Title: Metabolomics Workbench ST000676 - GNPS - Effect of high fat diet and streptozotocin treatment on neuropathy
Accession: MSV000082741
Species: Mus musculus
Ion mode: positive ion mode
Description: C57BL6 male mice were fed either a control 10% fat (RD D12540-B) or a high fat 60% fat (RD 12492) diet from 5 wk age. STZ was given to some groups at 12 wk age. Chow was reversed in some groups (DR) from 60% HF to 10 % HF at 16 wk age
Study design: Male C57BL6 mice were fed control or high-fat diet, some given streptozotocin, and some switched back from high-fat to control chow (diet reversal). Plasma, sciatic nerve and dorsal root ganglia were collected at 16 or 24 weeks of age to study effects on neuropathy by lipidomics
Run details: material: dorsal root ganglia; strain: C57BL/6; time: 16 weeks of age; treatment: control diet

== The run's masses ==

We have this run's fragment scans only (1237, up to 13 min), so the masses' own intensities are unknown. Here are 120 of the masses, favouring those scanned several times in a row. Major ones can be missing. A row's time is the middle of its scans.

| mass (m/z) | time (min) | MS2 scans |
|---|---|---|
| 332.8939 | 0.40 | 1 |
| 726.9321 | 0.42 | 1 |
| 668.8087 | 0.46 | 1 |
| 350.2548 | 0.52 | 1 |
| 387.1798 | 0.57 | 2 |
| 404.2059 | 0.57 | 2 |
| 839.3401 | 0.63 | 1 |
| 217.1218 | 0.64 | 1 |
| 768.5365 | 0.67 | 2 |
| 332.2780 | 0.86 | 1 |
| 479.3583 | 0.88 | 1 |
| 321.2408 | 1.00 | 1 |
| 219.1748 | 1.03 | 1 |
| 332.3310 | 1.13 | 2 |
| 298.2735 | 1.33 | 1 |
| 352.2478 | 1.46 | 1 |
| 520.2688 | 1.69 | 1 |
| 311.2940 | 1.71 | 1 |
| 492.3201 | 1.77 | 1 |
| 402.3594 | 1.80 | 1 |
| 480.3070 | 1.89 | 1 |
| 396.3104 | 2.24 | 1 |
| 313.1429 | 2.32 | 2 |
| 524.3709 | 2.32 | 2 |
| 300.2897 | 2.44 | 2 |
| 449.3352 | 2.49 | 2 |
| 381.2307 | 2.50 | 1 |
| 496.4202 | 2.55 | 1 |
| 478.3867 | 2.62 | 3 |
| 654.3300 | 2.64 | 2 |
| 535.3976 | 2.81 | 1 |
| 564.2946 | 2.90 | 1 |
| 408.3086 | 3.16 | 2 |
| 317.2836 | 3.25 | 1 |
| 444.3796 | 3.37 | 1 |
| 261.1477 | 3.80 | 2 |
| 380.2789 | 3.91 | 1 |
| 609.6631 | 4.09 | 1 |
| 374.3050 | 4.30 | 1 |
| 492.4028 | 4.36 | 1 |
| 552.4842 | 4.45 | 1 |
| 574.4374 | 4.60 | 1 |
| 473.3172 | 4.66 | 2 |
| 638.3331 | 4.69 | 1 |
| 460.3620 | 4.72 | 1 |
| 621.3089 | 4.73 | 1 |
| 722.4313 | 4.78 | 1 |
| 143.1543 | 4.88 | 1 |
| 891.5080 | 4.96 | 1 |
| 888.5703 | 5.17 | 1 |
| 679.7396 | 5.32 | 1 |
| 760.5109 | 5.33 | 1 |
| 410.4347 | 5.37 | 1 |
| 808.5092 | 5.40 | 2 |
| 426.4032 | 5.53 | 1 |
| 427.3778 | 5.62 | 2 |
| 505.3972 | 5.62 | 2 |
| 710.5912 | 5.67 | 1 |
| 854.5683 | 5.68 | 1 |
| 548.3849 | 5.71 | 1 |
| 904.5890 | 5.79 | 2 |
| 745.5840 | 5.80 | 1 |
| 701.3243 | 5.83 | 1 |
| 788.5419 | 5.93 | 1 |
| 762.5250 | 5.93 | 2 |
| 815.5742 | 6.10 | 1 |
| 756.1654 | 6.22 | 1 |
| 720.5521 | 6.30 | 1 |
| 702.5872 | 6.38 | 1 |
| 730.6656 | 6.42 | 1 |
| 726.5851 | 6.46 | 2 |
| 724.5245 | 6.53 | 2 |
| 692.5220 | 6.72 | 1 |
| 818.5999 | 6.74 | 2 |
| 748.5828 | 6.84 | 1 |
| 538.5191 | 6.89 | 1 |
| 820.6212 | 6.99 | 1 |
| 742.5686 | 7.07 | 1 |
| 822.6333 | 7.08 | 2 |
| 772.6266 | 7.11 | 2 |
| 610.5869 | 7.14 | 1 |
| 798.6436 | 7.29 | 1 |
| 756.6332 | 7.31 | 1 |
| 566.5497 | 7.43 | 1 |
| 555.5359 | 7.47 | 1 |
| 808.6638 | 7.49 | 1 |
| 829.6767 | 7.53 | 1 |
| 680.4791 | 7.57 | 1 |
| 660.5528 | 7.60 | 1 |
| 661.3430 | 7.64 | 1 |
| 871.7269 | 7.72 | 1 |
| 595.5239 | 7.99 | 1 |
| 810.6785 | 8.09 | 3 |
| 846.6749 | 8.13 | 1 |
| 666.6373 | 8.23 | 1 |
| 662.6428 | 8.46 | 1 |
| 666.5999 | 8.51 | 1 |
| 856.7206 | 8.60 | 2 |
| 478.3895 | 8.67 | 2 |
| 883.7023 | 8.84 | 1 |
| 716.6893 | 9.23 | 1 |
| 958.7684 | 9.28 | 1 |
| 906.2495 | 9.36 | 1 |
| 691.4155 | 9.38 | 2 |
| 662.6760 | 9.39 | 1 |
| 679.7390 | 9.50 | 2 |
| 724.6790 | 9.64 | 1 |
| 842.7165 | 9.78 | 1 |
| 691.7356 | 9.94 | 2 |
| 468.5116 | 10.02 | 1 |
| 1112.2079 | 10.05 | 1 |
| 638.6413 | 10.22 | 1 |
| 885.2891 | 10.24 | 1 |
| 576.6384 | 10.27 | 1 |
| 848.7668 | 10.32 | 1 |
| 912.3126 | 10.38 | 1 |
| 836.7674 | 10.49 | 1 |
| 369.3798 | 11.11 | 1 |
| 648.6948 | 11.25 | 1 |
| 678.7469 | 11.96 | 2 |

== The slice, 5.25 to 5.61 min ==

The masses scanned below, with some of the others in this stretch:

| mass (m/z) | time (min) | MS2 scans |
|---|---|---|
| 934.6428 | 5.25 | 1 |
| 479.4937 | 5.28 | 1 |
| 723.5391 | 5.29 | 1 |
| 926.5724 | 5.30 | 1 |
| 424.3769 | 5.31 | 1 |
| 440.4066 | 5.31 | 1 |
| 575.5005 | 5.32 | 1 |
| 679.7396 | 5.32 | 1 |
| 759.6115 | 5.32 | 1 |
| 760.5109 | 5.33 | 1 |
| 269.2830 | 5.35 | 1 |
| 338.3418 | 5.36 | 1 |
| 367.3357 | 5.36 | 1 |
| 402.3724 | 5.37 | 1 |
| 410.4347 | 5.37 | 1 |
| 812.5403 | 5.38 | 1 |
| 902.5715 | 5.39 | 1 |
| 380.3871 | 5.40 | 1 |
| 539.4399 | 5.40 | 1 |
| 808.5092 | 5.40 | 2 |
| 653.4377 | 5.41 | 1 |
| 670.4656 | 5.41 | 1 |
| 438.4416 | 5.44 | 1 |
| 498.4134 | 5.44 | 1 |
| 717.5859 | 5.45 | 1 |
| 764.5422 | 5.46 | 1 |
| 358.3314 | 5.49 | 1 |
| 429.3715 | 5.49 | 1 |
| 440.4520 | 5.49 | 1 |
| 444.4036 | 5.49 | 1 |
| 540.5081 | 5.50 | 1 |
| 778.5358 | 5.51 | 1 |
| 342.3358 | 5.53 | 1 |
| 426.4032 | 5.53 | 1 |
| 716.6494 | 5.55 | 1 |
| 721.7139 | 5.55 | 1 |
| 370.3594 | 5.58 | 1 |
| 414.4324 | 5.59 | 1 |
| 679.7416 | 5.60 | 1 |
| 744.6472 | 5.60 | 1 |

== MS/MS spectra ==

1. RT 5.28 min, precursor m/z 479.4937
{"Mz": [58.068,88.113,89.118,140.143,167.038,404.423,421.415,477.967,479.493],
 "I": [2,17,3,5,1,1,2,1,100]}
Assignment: Best ion formula, uncertain: C31H63N2O+. (p = 0.62).
Assigned peaks: 479.493: precursor | 421.415: C27H53N2O+ | 140.143: C9H18N+ | 88.113: C5H14N+

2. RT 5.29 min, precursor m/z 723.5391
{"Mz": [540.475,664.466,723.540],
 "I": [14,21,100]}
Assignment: Tentatively the lipid SM 34:2;O2 (C39H77N2O6P, [M+Na]+). (p = 0.56).
Assigned peaks: 723.540: precursor | 664.466: C36H68NNaO6P+

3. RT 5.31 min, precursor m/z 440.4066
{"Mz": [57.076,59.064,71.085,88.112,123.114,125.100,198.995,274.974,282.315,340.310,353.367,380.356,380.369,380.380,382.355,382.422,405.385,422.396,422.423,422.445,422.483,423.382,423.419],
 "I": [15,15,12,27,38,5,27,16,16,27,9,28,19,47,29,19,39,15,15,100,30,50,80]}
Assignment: Best ion formula, uncertain: C27H54NO3+. A better scan would help confirm this.

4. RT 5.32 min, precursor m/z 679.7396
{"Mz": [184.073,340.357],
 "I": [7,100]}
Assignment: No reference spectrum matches. Formula candidates: C45H95N2O+, score 0.16.

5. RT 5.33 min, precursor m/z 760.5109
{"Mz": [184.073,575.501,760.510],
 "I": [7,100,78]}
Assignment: The ion is C40H75NO10P+. (p = 1.00).
Assigned peaks: 760.510: precursor | 575.501: C37H67O4+ | 184.073: C5H15NO4P+

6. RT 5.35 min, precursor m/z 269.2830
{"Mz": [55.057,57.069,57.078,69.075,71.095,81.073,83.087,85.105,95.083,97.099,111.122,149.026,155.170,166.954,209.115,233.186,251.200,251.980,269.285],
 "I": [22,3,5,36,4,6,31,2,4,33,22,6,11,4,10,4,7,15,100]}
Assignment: Best ion formula, uncertain: C18H37O+. A better scan would help confirm this.

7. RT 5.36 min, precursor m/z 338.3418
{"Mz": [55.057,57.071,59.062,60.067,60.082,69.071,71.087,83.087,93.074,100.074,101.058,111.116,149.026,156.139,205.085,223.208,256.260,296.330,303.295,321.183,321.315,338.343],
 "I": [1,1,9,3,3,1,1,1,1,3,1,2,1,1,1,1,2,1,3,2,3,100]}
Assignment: Best ion formula, uncertain: C22H44NO+. A better scan would help confirm this.

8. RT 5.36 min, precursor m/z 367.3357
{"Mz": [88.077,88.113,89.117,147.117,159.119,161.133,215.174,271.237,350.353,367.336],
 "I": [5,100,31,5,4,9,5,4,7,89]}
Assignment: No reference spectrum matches. Formula: undetermined. Fragments with one fitting formula: 161.133 C12H17+, 88.113 C5H14N+.

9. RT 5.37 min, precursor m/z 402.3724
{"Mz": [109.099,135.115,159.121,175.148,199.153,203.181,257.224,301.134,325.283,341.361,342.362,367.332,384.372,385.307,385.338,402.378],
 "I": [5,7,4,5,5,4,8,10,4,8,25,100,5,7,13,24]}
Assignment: Best ion formula, uncertain: C27H48NO+. A better scan would help confirm this.

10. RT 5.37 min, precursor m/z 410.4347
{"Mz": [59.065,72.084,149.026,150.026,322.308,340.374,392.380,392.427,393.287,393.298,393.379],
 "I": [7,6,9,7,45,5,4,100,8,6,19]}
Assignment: The ion is C27H56NO+. A better scan would help confirm this. (p = 0.92).
Assigned peaks: 392.427: C27H54N+

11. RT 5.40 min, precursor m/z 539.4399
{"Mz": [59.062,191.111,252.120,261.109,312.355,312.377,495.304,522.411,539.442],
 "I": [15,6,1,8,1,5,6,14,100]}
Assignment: The ion is C31H59N2O5+. Another ion of the same compound would help confirm this.

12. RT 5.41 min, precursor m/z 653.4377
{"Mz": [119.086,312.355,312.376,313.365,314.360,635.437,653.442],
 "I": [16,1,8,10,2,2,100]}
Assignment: Best ion formula, uncertain: C40H61O7+. Another ion of the same compound would help confirm this.

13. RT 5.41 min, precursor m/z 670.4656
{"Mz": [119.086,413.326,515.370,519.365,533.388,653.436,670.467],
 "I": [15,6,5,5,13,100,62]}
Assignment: Likely formula C40H60O7 ([M+NH4]+, ion C40H64NO7+).

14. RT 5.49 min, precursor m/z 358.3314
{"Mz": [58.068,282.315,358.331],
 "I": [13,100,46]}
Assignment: Best ion formula, uncertain: C21H44NO3+. (p = 0.69).
Assigned peaks: 358.331: precursor | 282.315: C19H40N+

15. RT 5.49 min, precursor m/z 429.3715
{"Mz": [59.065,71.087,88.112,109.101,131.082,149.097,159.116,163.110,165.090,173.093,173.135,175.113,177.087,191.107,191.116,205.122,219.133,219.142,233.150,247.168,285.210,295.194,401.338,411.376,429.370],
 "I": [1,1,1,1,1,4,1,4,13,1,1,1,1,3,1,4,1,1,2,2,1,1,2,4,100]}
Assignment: The ion is C29H49O2+. A better scan would help confirm this. (p = 0.97).
Ranked candidates for C29H48O2 [M+H]+: Cc1c(C)c2c(c(C)c1O)C=CC(C)(CCCC(C)CCCC(C)CCCC(C)C)O2, p=24% | C=C(C)C(CCC(C)CCCC(C)C)CCC1(C)CCc2c(C)c(O)c(C)c(C)c2O1, p=4% | none of these, p=72%
Assigned peaks: 429.370: precursor | 205.122: C13H17O2+ | 191.107: C12H15O2+ | 165.090: C10H13O2+ | 149.097: C10H13O+ | 109.101: C8H13+

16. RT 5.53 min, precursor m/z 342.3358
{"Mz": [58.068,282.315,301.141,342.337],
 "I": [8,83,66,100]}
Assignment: Best ion formula, uncertain: C21H44NO2+. (p = 0.69).
Assigned peaks: 342.337: precursor | 282.315: C19H40N+

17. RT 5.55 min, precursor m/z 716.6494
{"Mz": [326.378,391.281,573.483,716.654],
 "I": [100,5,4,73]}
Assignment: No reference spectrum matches. Formula candidates: C41H86N3O6+, score 0.38.

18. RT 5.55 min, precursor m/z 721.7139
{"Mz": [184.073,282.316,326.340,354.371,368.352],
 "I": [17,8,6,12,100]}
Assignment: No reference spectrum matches. Formula candidates: C46H93N2O3+, score 0.28.

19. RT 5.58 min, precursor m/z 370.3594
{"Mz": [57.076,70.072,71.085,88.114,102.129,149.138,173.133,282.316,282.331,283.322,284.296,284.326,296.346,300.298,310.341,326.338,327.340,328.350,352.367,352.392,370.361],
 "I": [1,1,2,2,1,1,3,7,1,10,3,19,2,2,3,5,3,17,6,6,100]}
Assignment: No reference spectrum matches. Formula: undetermined. Losses from the precursor: C2H2O to 328.350, C2H4O2 to 310.341. Fragments with one fitting formula: 102.129 C6H16N+, 71.085 C5H11+.

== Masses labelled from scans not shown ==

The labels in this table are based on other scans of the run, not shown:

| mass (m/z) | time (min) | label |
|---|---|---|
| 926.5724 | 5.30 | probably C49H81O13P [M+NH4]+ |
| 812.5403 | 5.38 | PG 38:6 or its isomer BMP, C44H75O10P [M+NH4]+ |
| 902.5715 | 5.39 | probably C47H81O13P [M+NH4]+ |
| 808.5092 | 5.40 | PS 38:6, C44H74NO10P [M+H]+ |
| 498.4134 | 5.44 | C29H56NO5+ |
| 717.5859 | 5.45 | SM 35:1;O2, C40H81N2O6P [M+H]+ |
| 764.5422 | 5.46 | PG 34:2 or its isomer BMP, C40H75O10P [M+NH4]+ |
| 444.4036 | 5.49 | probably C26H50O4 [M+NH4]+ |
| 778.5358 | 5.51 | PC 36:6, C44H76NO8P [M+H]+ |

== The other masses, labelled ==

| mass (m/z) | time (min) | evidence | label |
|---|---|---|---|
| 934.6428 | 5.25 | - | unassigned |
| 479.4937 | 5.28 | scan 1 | tentatively C31H63N2O+ |
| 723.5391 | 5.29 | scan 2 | tentatively SM 34:2;O2, C39H77N2O6P [M+Na]+ |
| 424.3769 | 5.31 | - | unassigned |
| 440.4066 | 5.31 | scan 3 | tentatively C27H54NO3+ |
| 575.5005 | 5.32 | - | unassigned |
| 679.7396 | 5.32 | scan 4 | unassigned |
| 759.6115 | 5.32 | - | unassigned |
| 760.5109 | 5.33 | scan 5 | C40H75NO10P+ |
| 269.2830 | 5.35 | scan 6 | tentatively C18H37O+ |
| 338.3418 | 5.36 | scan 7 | tentatively C22H44NO+ |
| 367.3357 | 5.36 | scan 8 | unassigned |
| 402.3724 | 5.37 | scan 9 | tentatively C27H48NO+ |
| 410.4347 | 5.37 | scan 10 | probably C27H56NO+ |
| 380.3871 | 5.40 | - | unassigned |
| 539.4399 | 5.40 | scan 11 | probably C31H59N2O5+ |
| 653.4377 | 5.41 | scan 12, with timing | probably [M+H]+ of the molecule that gives 670.4656 (C40H60O7) |
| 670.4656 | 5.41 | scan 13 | probably C40H60O7 [M+NH4]+ |
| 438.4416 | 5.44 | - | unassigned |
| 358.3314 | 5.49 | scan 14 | tentatively C21H44NO3+ |
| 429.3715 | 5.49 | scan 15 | probably C29H49O2+ |
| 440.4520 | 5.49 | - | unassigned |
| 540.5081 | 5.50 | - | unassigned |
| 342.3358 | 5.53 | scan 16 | tentatively C21H44NO2+ |
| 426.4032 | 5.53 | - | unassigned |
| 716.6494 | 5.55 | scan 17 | unassigned |
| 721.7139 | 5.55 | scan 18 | unassigned |
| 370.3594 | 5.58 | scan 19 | unassigned |
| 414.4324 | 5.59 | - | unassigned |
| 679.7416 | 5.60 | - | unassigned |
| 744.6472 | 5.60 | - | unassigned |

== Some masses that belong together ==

- At 5.41 min, 2 masses probably come from one molecule, C40H60O7: 670.4656 [M+NH4]+ and 653.4377 [M+H]+.